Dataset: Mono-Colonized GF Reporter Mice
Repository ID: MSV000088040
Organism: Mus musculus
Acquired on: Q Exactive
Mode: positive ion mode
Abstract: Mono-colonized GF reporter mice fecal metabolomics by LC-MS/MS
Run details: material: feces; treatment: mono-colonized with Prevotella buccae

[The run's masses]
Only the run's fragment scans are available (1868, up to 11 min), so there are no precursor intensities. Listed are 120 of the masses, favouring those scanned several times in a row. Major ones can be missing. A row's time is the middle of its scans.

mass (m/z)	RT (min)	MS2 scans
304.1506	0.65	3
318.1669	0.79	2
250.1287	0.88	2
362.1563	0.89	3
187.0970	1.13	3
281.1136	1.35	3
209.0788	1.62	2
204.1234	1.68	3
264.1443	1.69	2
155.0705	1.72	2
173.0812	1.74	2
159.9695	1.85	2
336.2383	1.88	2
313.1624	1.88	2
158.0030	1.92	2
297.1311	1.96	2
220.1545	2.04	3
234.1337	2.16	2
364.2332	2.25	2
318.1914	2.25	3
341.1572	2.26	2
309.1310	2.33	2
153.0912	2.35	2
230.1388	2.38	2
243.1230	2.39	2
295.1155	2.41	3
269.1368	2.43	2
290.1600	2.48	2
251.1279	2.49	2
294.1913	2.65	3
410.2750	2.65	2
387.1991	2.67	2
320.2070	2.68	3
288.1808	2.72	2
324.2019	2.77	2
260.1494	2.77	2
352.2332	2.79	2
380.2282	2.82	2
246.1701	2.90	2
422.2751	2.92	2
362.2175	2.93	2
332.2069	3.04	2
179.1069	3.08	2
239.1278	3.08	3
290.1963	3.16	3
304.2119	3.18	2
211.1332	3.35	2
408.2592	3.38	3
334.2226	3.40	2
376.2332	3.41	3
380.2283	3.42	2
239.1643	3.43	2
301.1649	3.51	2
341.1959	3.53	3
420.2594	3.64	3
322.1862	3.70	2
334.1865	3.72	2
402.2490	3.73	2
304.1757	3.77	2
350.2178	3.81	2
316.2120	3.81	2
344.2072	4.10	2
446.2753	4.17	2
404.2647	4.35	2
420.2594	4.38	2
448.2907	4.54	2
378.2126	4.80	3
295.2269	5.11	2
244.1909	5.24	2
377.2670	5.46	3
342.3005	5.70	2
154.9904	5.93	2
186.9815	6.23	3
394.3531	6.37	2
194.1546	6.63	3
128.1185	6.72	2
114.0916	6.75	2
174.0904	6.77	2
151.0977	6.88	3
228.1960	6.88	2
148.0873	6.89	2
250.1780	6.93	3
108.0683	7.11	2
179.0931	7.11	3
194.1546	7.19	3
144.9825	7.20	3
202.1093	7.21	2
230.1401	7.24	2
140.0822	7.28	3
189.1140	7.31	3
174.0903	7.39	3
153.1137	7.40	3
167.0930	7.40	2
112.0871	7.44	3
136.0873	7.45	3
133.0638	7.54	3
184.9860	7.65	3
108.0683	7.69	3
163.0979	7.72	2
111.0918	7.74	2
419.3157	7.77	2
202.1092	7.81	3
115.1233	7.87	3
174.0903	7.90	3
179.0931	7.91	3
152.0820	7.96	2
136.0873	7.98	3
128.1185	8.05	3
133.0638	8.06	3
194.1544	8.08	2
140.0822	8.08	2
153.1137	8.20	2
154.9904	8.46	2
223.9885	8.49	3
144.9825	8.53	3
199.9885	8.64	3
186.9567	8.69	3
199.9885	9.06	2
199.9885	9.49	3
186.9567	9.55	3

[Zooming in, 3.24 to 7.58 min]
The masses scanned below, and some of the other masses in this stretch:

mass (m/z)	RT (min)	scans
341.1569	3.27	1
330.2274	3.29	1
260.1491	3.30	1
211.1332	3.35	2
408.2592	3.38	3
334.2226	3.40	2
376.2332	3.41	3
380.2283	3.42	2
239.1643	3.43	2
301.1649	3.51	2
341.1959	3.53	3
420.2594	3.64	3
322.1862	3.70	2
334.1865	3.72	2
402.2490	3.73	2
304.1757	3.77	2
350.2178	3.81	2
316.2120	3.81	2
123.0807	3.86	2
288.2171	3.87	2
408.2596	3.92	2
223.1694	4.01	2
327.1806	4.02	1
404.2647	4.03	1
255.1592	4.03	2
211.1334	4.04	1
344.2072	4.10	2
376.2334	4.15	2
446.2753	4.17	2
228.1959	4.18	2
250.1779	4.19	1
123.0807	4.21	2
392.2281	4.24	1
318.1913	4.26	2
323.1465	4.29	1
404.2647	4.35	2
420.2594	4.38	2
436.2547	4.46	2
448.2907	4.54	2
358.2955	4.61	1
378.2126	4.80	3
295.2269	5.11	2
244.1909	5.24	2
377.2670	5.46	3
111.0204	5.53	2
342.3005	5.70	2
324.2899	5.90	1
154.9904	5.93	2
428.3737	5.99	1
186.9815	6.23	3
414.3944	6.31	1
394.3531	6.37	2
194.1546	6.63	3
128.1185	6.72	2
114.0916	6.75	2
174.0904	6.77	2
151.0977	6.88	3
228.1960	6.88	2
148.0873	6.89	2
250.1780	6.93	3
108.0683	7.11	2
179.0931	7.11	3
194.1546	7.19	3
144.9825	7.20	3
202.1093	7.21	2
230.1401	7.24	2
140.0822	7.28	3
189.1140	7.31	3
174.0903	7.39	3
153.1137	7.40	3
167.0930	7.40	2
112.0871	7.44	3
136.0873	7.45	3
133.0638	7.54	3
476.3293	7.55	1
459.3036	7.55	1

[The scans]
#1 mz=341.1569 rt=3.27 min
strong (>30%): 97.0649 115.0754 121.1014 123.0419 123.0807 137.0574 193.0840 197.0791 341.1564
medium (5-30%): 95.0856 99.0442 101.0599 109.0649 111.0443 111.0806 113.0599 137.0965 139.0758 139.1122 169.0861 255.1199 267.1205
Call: Ion C15H26NaO7+, likely [M+Na]+ of C15H26O7; structure open. This ion alone may not settle the call. (p = 0.71).
Peak formulas, by exact mass: 95.0856 = C7H11+ | 97.0649 = C6H9O+ | 99.0442 = C5H7O2+ | 101.0599 = C5H9O2+ | 109.0649 = C7H9O+ | 111.0443 = C6H7O2+ | 111.0806 = C7H11O+ | 113.0599 = C6H9O2+ | 115.0754 = C6H11O2+ | 123.0419 = C5H8NaO2+ | 137.0574 = C6H10NaO2+ | 137.0965 = C9H13O+ | 139.0758 = C8H11O2+ | 139.1122 = C9H15O+ | 169.0861 = C9H13O3+ | 193.0840 = C9H14NaO3+ | 197.0791 = C8H14NaO4+ | 255.1199 = C11H20NaO5+ | 267.1205 = C12H20NaO5+ | 341.1564 = C15H26NaO7+ precursor

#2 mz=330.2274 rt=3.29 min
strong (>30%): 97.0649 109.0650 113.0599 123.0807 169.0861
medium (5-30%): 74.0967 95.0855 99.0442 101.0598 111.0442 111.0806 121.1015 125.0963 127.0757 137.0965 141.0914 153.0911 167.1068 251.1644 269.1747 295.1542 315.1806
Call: Ion C17H32NO5+, likely [M+NH4]+ of C17H28O5; structure open. (p = 0.80).
Peak formulas, by exact mass: 95.0855 = C7H11+ | 97.0649 = C6H9O+ | 99.0442 = C5H7O2+ | 101.0598 = C5H9O2+ | 109.0650 = C7H9O+ | 111.0442 = C6H7O2+ | 111.0806 = C7H11O+ | 113.0599 = C6H9O2+ | 125.0963 = C8H13O+ | 127.0757 = C7H11O2+ | 137.0965 = C9H13O+ | 141.0914 = C8H13O2+ | 153.0911 = C9H13O2+ | 167.1068 = C10H15O2+ | 169.0861 = C9H13O3+ | 251.1644 = C15H23O3+ | 269.1747 = C15H25O4+

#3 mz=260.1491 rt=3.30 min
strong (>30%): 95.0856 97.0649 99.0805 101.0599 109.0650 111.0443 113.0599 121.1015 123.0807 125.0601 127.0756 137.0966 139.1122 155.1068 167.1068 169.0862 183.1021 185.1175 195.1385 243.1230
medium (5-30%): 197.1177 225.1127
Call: Best ion formula, uncertain: C12H22NO5+. A better scan would help confirm this. (p = 0.82).
Peak formulas, by exact mass: 95.0856 = C7H11+ | 97.0649 = C6H9O+ | 99.0805 = C6H11O+ | 101.0599 = C5H9O2+ | 109.0650 = C7H9O+ | 111.0443 = C6H7O2+ | 113.0599 = C6H9O2+ | 125.0601 = C7H9O2+ | 127.0756 = C7H11O2+ | 137.0966 = C9H13O+ | 139.1122 = C9H15O+ | 155.1068 = C9H15O2+ | 167.1068 = C10H15O2+ | 169.0862 = C9H13O3+ | 183.1021 = C10H15O3+ | 185.1175 = C10H17O3+ | 197.1177 = C11H17O3+ | 225.1127 = C12H17O4+ | 243.1230 = C12H19O5+

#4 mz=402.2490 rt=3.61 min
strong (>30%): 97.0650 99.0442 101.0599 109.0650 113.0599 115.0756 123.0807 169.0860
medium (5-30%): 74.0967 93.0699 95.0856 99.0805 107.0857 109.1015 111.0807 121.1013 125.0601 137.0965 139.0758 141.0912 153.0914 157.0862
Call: Best ion formula, uncertain: C20H36NO7+. (p = 0.80).
Peak formulas, by exact mass: 93.0699 = C7H9+ | 95.0856 = C7H11+ | 97.0650 = C6H9O+ | 99.0442 = C5H7O2+ | 99.0805 = C6H11O+ | 101.0599 = C5H9O2+ | 107.0857 = C8H11+ | 109.0650 = C7H9O+ | 109.1015 = C8H13+ | 111.0807 = C7H11O+ | 113.0599 = C6H9O2+ | 115.0756 = C6H11O2+ | 125.0601 = C7H9O2+ | 137.0965 = C9H13O+ | 139.0758 = C8H11O2+ | 141.0912 = C8H13O2+ | 153.0914 = C9H13O2+ | 157.0862 = C8H13O3+ | 169.0860 = C9H13O3+

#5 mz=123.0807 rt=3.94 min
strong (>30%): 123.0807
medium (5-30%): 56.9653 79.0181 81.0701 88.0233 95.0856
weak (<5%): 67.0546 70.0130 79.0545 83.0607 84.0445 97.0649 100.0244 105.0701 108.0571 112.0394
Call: Ion C8H11O+, likely [M+H]+ of C8H10O; structure open. (p = 0.97).
Peak formulas, by exact mass: 67.0546 = C5H7+ | 79.0181 = C5H3O+ | 79.0545 = C6H7+ | 81.0701 = C6H9+ | 95.0856 = C7H11+ | 97.0649 = C6H9O+ | 105.0701 = C8H9+

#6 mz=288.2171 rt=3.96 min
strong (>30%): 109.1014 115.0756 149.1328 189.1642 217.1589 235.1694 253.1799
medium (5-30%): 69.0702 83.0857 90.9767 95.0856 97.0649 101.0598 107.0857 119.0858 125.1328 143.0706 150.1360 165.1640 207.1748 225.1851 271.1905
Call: Ion formula C15H30NO4+; adduct and structure open. (p = 1.00).
Peak formulas, by exact mass: 69.0702 = C5H9+ | 83.0857 = C6H11+ | 95.0856 = C7H11+ | 97.0649 = C6H9O+ | 101.0598 = C5H9O2+ | 107.0857 = C8H11+ | 109.1014 = C8H13+ | 115.0756 = C6H11O2+ | 119.0858 = C9H11+ | 125.1328 = C9H17+ | 143.0706 = C7H11O3+ | 149.1328 = C11H17+ | 165.1640 = C12H21+ | 189.1642 = C14H21+ | 207.1748 = C14H23O+ | 217.1589 = C15H21O+ | 225.1851 = C14H25O2+ | 235.1694 = C15H23O2+ | 253.1799 = C15H25O3+ | 271.1905 = C15H27O4+

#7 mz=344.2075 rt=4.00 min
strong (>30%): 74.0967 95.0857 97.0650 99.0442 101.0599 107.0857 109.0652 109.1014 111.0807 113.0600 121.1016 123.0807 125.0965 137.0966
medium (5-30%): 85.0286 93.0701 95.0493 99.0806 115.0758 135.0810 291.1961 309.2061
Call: Best ion formula, uncertain: C17H30NO6+. (p = 0.84).
Peak formulas, by exact mass: 85.0286 = C4H5O2+ | 93.0701 = C7H9+ | 95.0493 = C6H7O+ | 95.0857 = C7H11+ | 97.0650 = C6H9O+ | 99.0442 = C5H7O2+ | 99.0806 = C6H11O+ | 101.0599 = C5H9O2+ | 107.0857 = C8H11+ | 109.0652 = C7H9O+ | 109.1014 = C8H13+ | 111.0807 = C7H11O+ | 113.0600 = C6H9O2+ | 115.0758 = C6H11O2+ | 125.0965 = C8H13O+ | 135.0810 = C9H11O+ | 137.0966 = C9H13O+

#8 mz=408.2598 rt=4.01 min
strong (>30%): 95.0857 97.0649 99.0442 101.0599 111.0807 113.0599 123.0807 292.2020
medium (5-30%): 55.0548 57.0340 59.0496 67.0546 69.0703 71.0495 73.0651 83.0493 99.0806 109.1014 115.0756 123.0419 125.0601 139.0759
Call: Ion C19H38NO8+, likely [M+NH4]+ of C19H34O8; structure open. (p = 0.95).
Peak formulas, by exact mass: 55.0548 = C4H7+ | 57.0340 = C3H5O+ | 59.0496 = C3H7O+ | 67.0546 = C5H7+ | 69.0703 = C5H9+ | 71.0495 = C4H7O+ | 73.0651 = C4H9O+ | 83.0493 = C5H7O+ | 95.0857 = C7H11+ | 97.0649 = C6H9O+ | 99.0442 = C5H7O2+ | 99.0806 = C6H11O+ | 101.0599 = C5H9O2+ | 109.1014 = C8H13+ | 111.0807 = C7H11O+ | 113.0599 = C6H9O2+ | 115.0756 = C6H11O2+ | 125.0601 = C7H9O2+ | 139.0759 = C8H11O2+

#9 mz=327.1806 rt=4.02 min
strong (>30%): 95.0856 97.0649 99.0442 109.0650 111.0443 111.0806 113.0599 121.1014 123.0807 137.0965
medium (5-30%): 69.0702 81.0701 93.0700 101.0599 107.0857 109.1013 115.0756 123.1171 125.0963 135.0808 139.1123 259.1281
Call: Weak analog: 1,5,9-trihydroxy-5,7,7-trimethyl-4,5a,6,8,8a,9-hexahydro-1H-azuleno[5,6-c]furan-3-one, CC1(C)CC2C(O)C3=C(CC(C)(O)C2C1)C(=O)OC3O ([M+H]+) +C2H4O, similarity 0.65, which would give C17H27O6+. Tentative formulas, best first: C17H27O6+ 0.82. If C17H27O6+: assigned product ions: 139.1123 C9H15O+, 137.0965 C9H13O+, 135.0808 C9H11O+, 125.0963 C8H13O+, 123.1171 C9H15+, 115.0756 C6H11O2+, 113.0599 C6H9O2+, 111.0806 C7H11O+, 111.0443 C6H7O2+, 109.1013 C8H13+, 109.0650 C7H9O+, 107.0857 C8H11+, 101.0599 C5H9O2+, 99.0442 C5H7O2+, 97.0649 C6H9O+, 95.0856 C7H11+, 93.0700 C7H9+, 81.0701 C6H9+, 69.0702 C5H9+.

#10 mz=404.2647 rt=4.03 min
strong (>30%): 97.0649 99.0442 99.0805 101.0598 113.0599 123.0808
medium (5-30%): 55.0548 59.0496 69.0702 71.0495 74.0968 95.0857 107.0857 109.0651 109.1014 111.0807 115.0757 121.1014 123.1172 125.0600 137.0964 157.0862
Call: Ion C20H38NO7+, likely [M+NH4]+ of C20H34O7; structure open. (p = 0.96).
Peak formulas, by exact mass: 55.0548 = C4H7+ | 59.0496 = C3H7O+ | 69.0702 = C5H9+ | 71.0495 = C4H7O+ | 95.0857 = C7H11+ | 97.0649 = C6H9O+ | 99.0442 = C5H7O2+ | 99.0805 = C6H11O+ | 101.0598 = C5H9O2+ | 107.0857 = C8H11+ | 109.0651 = C7H9O+ | 109.1014 = C8H13+ | 111.0807 = C7H11O+ | 113.0599 = C6H9O2+ | 115.0757 = C6H11O2+ | 123.1172 = C9H15+ | 125.0600 = C7H9O2+ | 137.0964 = C9H13O+ | 157.0862 = C8H13O3+

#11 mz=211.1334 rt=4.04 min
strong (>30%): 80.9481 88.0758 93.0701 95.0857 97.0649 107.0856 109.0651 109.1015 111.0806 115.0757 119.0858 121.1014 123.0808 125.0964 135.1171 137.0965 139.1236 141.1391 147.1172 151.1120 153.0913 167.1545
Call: Neutral losses: C2H4O2 to 151.1120, CH2O2 + H2O to 147.1172. Fragments with one fitting formula: 151.1120 C10H15O+, 147.1172 C11H15+, 141.1391 C8H17N2+, 139.1236 C8H15N2+, 137.0965 C9H13O+, 135.1171 C10H15+, 125.0964 C8H13O+, 119.0858 C9H11+, 115.0757 C6H11O2+, 111.0806 C7H11O+, 109.1015 C8H13+, 109.0651 C7H9O+, 107.0856 C8H11+, 97.0649 C6H9O+, 95.0857 C7H11+, 93.0701 C7H9+, 88.0758 C4H10NO+.

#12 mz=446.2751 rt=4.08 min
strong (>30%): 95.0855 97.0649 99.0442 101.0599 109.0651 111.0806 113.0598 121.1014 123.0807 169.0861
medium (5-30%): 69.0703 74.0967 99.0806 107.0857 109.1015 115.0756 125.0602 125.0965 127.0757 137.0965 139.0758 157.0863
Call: Ion formula C22H40NO8+; adduct and structure open. (p = 0.99).
Peak formulas, by exact mass: 69.0703 = C5H9+ | 95.0855 = C7H11+ | 97.0649 = C6H9O+ | 99.0442 = C5H7O2+ | 99.0806 = C6H11O+ | 101.0599 = C5H9O2+ | 107.0857 = C8H11+ | 109.0651 = C7H9O+ | 109.1015 = C8H13+ | 111.0806 = C7H11O+ | 113.0598 = C6H9O2+ | 115.0756 = C6H11O2+ | 125.0602 = C7H9O2+ | 125.0965 = C8H13O+ | 127.0757 = C7H11O2+ | 137.0965 = C9H13O+ | 139.0758 = C8H11O2+ | 157.0863 = C8H13O3+ | 169.0861 = C9H13O3+

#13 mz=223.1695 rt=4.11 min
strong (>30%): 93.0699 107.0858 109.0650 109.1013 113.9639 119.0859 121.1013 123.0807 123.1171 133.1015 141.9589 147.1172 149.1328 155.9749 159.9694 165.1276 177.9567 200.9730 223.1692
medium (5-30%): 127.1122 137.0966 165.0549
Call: Ion formula C14H23O2+; adduct and structure open. (p = 1.00).
Peak formulas, by exact mass: 93.0699 = C7H9+ | 107.0858 = C8H11+ | 109.0650 = C7H9O+ | 109.1013 = C8H13+ | 119.0859 = C9H11+ | 123.1171 = C9H15+ | 127.1122 = C8H15O+ | 133.1015 = C10H13+ | 137.0966 = C9H13O+ | 147.1172 = C11H15+ | 149.1328 = C11H17+ | 165.1276 = C11H17O+ | 223.1692 = C14H23O2+ precursor

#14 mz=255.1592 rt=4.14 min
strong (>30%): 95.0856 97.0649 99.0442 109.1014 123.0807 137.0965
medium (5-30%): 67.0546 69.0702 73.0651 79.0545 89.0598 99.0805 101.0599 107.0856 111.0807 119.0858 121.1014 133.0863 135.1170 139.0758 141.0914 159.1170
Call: Ion C14H23O4+, likely [M+H]+ of C14H22O4; structure open. (p = 0.92).
Peak formulas, by exact mass: 67.0546 = C5H7+ | 69.0702 = C5H9+ | 73.0651 = C4H9O+ | 79.0545 = C6H7+ | 95.0856 = C7H11+ | 97.0649 = C6H9O+ | 99.0442 = C5H7O2+ | 99.0805 = C6H11O+ | 101.0599 = C5H9O2+ | 107.0856 = C8H11+ | 109.1014 = C8H13+ | 111.0807 = C7H11O+ | 119.0858 = C9H11+ | 135.1170 = C10H15+ | 137.0965 = C9H13O+ | 139.0758 = C8H11O2+ | 141.0914 = C8H13O2+ | 159.1170 = C12H15+

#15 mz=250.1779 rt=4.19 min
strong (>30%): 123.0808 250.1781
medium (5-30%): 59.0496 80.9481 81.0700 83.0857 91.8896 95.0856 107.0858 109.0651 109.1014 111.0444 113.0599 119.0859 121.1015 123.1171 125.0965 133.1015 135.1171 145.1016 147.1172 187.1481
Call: Tentatively 13-aminotridec-8-enoic acid, NCCCCC=CCCCCCCC(=O)O or a related isomer (C13H25NO2, [M+Na]+). (p = 0.60). Likely class: Fatty Acyls. This ion alone may not settle the call.
Peak formulas, by exact mass: 59.0496 = C3H7O+ | 81.0700 = C6H9+ | 83.0857 = C6H11+ | 95.0856 = C7H11+ | 107.0858 = C8H11+ | 109.0651 = C7H9O+ | 109.1014 = C8H13+ | 111.0444 = C6H7O2+ | 113.0599 = C6H9O2+ | 119.0859 = C9H11+ | 123.1171 = C9H15+ | 125.0965 = C8H13O+ | 133.1015 = C10H13+ | 135.1171 = C10H15+ | 145.1016 = C11H13+ | 147.1172 = C11H15+ | 250.1781 = C13H25NNaO2+ precursor

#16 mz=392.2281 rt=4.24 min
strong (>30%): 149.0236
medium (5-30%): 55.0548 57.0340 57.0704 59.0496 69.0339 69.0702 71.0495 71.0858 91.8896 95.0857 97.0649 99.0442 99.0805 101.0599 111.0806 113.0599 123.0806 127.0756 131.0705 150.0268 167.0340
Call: Best ion formula, uncertain: C18H34NO8+. (p = 0.76).
Peak formulas, by exact mass: 55.0548 = C4H7+ | 57.0340 = C3H5O+ | 57.0704 = C4H9+ | 59.0496 = C3H7O+ | 69.0339 = C4H5O+ | 69.0702 = C5H9+ | 71.0495 = C4H7O+ | 71.0858 = C5H11+ | 95.0857 = C7H11+ | 97.0649 = C6H9O+ | 99.0442 = C5H7O2+ | 99.0805 = C6H11O+ | 101.0599 = C5H9O2+ | 111.0806 = C7H11O+ | 113.0599 = C6H9O2+ | 127.0756 = C7H11O2+ | 131.0705 = C6H11O3+ | 149.0236 = C8H5O3+ | 167.0340 = C8H7O4+

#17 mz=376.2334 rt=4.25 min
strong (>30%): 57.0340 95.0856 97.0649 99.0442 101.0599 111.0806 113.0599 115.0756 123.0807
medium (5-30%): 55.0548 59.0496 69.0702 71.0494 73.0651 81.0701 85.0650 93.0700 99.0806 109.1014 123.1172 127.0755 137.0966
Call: Ion C18H34NO7+, likely [M+NH4]+ of C18H30O7; structure open. (p = 0.93).
Peak formulas, by exact mass: 55.0548 = C4H7+ | 57.0340 = C3H5O+ | 59.0496 = C3H7O+ | 69.0702 = C5H9+ | 71.0494 = C4H7O+ | 73.0651 = C4H9O+ | 81.0701 = C6H9+ | 85.0650 = C5H9O+ | 93.0700 = C7H9+ | 95.0856 = C7H11+ | 97.0649 = C6H9O+ | 99.0442 = C5H7O2+ | 99.0806 = C6H11O+ | 101.0599 = C5H9O2+ | 109.1014 = C8H13+ | 111.0806 = C7H11O+ | 113.0599 = C6H9O2+ | 115.0756 = C6H11O2+ | 123.1172 = C9H15+ | 127.0755 = C7H11O2+ | 137.0966 = C9H13O+

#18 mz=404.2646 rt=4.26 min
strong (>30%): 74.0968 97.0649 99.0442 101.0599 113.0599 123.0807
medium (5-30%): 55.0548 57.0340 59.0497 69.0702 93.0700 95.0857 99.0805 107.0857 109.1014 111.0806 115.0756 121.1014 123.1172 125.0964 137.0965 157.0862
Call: Ion formula C20H38NO7+; adduct and structure open. (p = 0.97).
Peak formulas, by exact mass: 55.0548 = C4H7+ | 57.0340 = C3H5O+ | 59.0497 = C3H7O+ | 69.0702 = C5H9+ | 93.0700 = C7H9+ | 95.0857 = C7H11+ | 97.0649 = C6H9O+ | 99.0442 = C5H7O2+ | 99.0805 = C6H11O+ | 101.0599 = C5H9O2+ | 107.0857 = C8H11+ | 109.1014 = C8H13+ | 111.0806 = C7H11O+ | 113.0599 = C6H9O2+ | 115.0756 = C6H11O2+ | 123.1172 = C9H15+ | 125.0964 = C8H13O+ | 137.0965 = C9H13O+ | 157.0862 = C8H13O3+

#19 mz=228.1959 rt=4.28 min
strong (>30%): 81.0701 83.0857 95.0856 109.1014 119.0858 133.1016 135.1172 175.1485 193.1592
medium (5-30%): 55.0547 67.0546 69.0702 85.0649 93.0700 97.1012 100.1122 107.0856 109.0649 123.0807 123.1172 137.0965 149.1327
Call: Comes out with scan 15, and together they fit one molecule, C13H25NO2, as [M+Na]+ there and [M+H]+ here. So this ion is probably C13H26NO2+.
Peak formulas, by exact mass: 55.0547 = C4H7+ | 67.0546 = C5H7+ | 69.0702 = C5H9+ | 81.0701 = C6H9+ | 83.0857 = C6H11+ | 85.0649 = C5H9O+ | 93.0700 = C7H9+ | 95.0856 = C7H11+ | 97.1012 = C7H13+ | 100.1122 = C6H14N+ | 107.0856 = C8H11+ | 109.0649 = C7H9O+ | 109.1014 = C8H13+ | 119.0858 = C9H11+ | 123.1172 = C9H15+ | 133.1016 = C10H13+ | 135.1172 = C10H15+ | 149.1327 = C11H17+ | 175.1485 = C13H19+ | 193.1592 = C13H21O+

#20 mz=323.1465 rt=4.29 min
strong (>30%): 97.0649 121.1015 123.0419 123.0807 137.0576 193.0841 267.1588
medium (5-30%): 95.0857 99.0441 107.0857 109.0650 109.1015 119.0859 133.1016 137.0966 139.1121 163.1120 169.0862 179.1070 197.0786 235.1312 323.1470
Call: Ion C15H24NaO6+, likely [M+Na]+ of C15H24O6; structure open. (p = 0.77).
Peak formulas, by exact mass: 95.0857 = C7H11+ | 97.0649 = C6H9O+ | 99.0441 = C5H7O2+ | 107.0857 = C8H11+ | 109.0650 = C7H9O+ | 109.1015 = C8H13+ | 119.0859 = C9H11+ | 123.0419 = C5H8NaO2+ | 133.1016 = C10H13+ | 137.0576 = C6H10NaO2+ | 137.0966 = C9H13O+ | 139.1121 = C9H15O+ | 163.1120 = C11H15O+ | 169.0862 = C9H13O3+ | 179.1070 = C11H15O2+ | 193.0841 = C9H14NaO3+ | 197.0786 = C8H14NaO4+ | 235.1312 = C12H20NaO3+ | 323.1470 = C15H24NaO6+ precursor

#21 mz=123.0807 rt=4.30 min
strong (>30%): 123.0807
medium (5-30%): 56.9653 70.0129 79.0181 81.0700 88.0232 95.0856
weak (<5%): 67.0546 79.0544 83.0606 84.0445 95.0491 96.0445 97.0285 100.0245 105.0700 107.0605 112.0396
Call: Ion C8H11O+, likely [M+H]+ of C8H10O; structure open. (p = 0.98).
Peak formulas, by exact mass: 67.0546 = C5H7+ | 79.0181 = C5H3O+ | 79.0544 = C6H7+ | 81.0700 = C6H9+ | 95.0491 = C6H7O+ | 95.0856 = C7H11+ | 105.0700 = C8H9+

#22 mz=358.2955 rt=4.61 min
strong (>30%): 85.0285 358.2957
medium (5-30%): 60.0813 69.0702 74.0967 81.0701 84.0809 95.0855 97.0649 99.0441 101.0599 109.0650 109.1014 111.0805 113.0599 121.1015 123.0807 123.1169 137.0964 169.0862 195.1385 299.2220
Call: acylcarnitine; CAR 13:0; C20H39NO4; [M+H]+.
Peak formulas, by exact mass: 60.0813 = C3H10N+ | 69.0702 = C5H9+ | 74.0967 = C4H12N+ | 81.0701 = C6H9+ | 84.0809 = C5H10N+ | 85.0285 = C4H5O2+ | 95.0855 = C7H11+ | 97.0649 = C6H9O+ | 99.0441 = C5H7O2+ | 101.0599 = C5H9O2+ | 109.0650 = C7H9O+ | 109.1014 = C8H13+ | 111.0805 = C7H11O+ | 113.0599 = C6H9O2+ | 123.1169 = C9H15+ | 137.0964 = C9H13O+ | 169.0862 = C9H13O3+ | 195.1385 = C12H19O2+ | 299.2220 = C17H31O4+ | 358.2957 = C20H40NO4+ precursor

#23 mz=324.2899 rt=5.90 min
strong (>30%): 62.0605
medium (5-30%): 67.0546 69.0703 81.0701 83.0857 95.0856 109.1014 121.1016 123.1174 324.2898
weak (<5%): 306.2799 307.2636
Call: Tentatively the lipid NAE 18:2 (C20H37NO2, [M+H]+). (p = 0.66).
Peak formulas, by exact mass: 62.0605 = C2H8NO+ | 67.0546 = C5H7+ | 69.0703 = C5H9+ | 81.0701 = C6H9+ | 83.0857 = C6H11+ | 95.0856 = C7H11+ | 109.1014 = C8H13+ | 123.1174 = C9H15+ | 306.2799 = C20H36NO+ | 307.2636 = C20H35O2+ | 324.2898 = C20H38NO2+ precursor

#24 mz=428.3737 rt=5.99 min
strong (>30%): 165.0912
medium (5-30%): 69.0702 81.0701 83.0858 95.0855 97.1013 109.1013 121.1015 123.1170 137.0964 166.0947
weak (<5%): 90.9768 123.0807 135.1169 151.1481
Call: Best ion formula, uncertain: C25H50NO4+. (p = 0.87).
Peak formulas, by exact mass: 69.0702 = C5H9+ | 81.0701 = C6H9+ | 83.0858 = C6H11+ | 95.0855 = C7H11+ | 97.1013 = C7H13+ | 109.1013 = C8H13+ | 123.1170 = C9H15+ | 135.1169 = C10H15+ | 137.0964 = C9H13O+ | 151.1481 = C11H19+ | 165.0912 = C10H13O2+

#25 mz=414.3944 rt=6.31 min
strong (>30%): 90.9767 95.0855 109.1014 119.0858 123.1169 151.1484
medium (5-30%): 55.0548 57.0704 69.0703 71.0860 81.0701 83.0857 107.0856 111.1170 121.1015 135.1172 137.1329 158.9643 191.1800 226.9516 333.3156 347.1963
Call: Tentative formulas, best first: C25H52NO3+ 0.72. Top candidate: [M+H]+ of C25H51NO3. If C25H52NO3+: fragment formulas: 333.3156 C23H41O+, 191.1800 C14H23+, 151.1484 C11H19+, 137.1329 C10H17+, 135.1172 C10H15+, 123.1169 C9H15+, 119.0858 C9H11+, 111.1170 C8H15+, 109.1014 C8H13+, 107.0856 C8H11+, 95.0855 C7H11+, 83.0857 C6H11+, 81.0701 C6H9+, 71.0860 C5H11+, 69.0703 C5H9+, 57.0704 C4H9+, 55.0548 C4H7+.

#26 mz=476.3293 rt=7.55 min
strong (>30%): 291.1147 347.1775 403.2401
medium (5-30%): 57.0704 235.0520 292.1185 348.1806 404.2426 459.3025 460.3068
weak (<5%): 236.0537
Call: Tentatively bis(2,4-ditert-butylphenyl) hydrogen phosphite, CC(C)(C)c1ccc(OP(O)Oc2ccc(C(C)(C)C)cc2C(C)(C)C)c(C(C)(C)C)c1 (C28H43O3P, [M+NH4]+). (p = 0.58). Likely class: Benzene and substituted derivatives.
Peak formulas, by exact mass: 57.0704 = C4H9+ | 235.0520 = C12H12O3P+ | 291.1147 = C16H20O3P+ | 347.1775 = C20H28O3P+ | 403.2401 = C24H36O3P+ | 459.3025 = C28H44O3P+
Ranked candidates for C28H43O3P [M+NH4]+: 0.58 bis(2,4-ditert-butylphenyl) hydrogen phosphite, CC(C)(C)c1ccc(OP(O)Oc2ccc(C(C)(C)C)cc2C(C)(C)C)c(C(C)(C)C)c1 | 0.42 other

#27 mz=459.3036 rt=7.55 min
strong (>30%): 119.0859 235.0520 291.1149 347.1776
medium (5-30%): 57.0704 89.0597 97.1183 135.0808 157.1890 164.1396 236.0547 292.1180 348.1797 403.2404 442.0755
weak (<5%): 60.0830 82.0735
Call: Elutes with scan 26, and together they fit one molecule, C28H43O3P, as [M+NH4]+ there and [M+H]+ here. That would make the ion C28H44O3P+.
Peak formulas, by exact mass: 57.0704 = C4H9+ | 119.0859 = C9H11+ | 235.0520 = C12H12O3P+ | 291.1149 = C16H20O3P+ | 347.1776 = C20H28O3P+ | 403.2404 = C24H36O3P+
Ranked candidates for C28H43O3P [M+H]+: 0.49 bis(2,4-ditert-butylphenyl) hydrogen phosphite, CC(C)(C)c1ccc(OP(O)Oc2ccc(C(C)(C)C)cc2C(C)(C)C)c(C(C)(C)C)c1 | 0.03 bis(3,5-ditert-butylphenyl) hydrogen phosphite, CC(C)(C)c1cc(OP(O)Oc2cc(C(C)(C)C)cc(C(C)(C)C)c2)cc(C(C)(C)C)c1 | 0.03 bis(3,4-ditert-butylphenyl) hydrogen phosphite, CC(C)(C)c1ccc(OP(O)Oc2ccc(C(C)(C)C)c(C(C)(C)C)c2)cc1C(C)(C)C | 0.45 other

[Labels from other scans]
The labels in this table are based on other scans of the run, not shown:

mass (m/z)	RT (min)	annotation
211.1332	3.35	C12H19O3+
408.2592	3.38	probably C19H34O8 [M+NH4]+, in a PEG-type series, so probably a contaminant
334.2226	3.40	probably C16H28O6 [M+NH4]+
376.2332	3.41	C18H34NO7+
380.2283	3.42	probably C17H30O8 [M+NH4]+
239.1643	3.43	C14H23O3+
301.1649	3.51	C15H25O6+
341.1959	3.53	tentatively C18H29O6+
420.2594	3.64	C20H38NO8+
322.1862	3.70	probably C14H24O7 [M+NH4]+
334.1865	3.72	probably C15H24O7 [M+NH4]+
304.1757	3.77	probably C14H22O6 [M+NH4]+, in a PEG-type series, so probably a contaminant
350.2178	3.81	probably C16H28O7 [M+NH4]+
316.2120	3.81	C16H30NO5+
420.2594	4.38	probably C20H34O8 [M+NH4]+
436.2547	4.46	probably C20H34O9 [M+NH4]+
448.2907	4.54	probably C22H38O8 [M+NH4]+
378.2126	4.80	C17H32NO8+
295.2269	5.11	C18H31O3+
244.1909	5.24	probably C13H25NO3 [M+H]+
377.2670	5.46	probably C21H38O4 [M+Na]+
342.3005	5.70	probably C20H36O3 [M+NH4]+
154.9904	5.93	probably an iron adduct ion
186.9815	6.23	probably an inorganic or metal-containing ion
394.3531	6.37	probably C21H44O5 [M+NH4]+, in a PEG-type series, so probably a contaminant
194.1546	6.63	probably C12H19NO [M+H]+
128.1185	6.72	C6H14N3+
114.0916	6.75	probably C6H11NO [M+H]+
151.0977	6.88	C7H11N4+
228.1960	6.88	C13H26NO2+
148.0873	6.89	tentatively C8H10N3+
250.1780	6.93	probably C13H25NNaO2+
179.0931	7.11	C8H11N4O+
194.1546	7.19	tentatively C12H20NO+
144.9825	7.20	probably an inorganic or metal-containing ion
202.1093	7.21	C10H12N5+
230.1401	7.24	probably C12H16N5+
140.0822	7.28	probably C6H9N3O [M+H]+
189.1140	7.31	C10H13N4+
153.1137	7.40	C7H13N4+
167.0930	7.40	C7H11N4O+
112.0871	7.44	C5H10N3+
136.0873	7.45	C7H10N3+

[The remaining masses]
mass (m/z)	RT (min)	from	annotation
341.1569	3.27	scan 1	probably C15H26O7 [M+Na]+
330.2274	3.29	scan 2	probably C17H28O5 [M+NH4]+
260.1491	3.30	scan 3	tentatively C12H22NO5+, in a PEG-type series, so probably a contaminant
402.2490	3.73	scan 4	tentatively C20H36NO7+
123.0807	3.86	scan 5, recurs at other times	probably C8H10O [M+H]+ (perhaps background, or a peak's tail)
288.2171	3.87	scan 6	C15H30NO4+
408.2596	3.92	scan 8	probably C19H34O8 [M+NH4]+, in a PEG-type series, so probably a contaminant
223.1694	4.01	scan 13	C14H23O2+
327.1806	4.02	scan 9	unassigned
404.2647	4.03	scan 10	probably C20H34O7 [M+NH4]+
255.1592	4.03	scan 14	probably C14H22O4 [M+H]+
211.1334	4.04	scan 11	unassigned
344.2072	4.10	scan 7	tentatively C17H30NO6+
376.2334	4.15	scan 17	probably C18H30O7 [M+NH4]+
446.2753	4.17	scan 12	C22H40NO8+
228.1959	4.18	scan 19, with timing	probably [M+H]+ of the molecule that gives 250.1779 (tentatively 13-aminotridec-8-enoic acid or an isomer)
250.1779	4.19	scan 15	tentatively 13-aminotridec-8-enoic acid or an isomer, C13H25NO2 [M+Na]+
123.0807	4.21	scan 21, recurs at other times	probably C8H10O [M+H]+ (perhaps background, or a peak's tail)
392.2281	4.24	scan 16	tentatively C18H34NO8+
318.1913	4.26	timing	probably [M+NH4]+ of the molecule that gives 323.1465 (C15H24O6)
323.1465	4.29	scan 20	probably C15H24O6 [M+Na]+
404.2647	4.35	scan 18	C20H38NO7+
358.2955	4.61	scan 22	CAR 13:0, C20H39NO4 [M+H]+
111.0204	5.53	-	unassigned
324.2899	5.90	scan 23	tentatively NAE 18:2, C20H37NO2 [M+H]+
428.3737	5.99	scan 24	tentatively C25H50NO4+
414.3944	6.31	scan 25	unassigned
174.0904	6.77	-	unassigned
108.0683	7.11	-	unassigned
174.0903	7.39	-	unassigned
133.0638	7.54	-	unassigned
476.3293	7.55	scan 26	tentatively bis(2,4-ditert-butylphenyl) hydrogen phosphite, C28H43O3P [M+NH4]+, usually a lab contaminant
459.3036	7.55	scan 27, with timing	probably [M+H]+ of the molecule that gives 476.3293 (C28H43O3P), usually a lab contaminant

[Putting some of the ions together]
- At 4.19 min, 2 masses probably come from one molecule, tentatively 13-aminotridec-8-enoic acid or an isomer (C13H25NO2): 250.1779 [M+Na]+ and 228.1959 [M+H]+.
- At 4.29 min, 2 masses probably come from one molecule, C15H24O6: 323.1465 [M+Na]+ and 318.1913 [M+NH4]+.
- At 7.55 min, 2 masses probably come from one molecule, tentatively bis(2,4-ditert-butylphenyl) hydrogen phosphite (C28H43O3P), usually a lab contaminant: 476.3293 [M+NH4]+ and 459.3036 [M+H]+.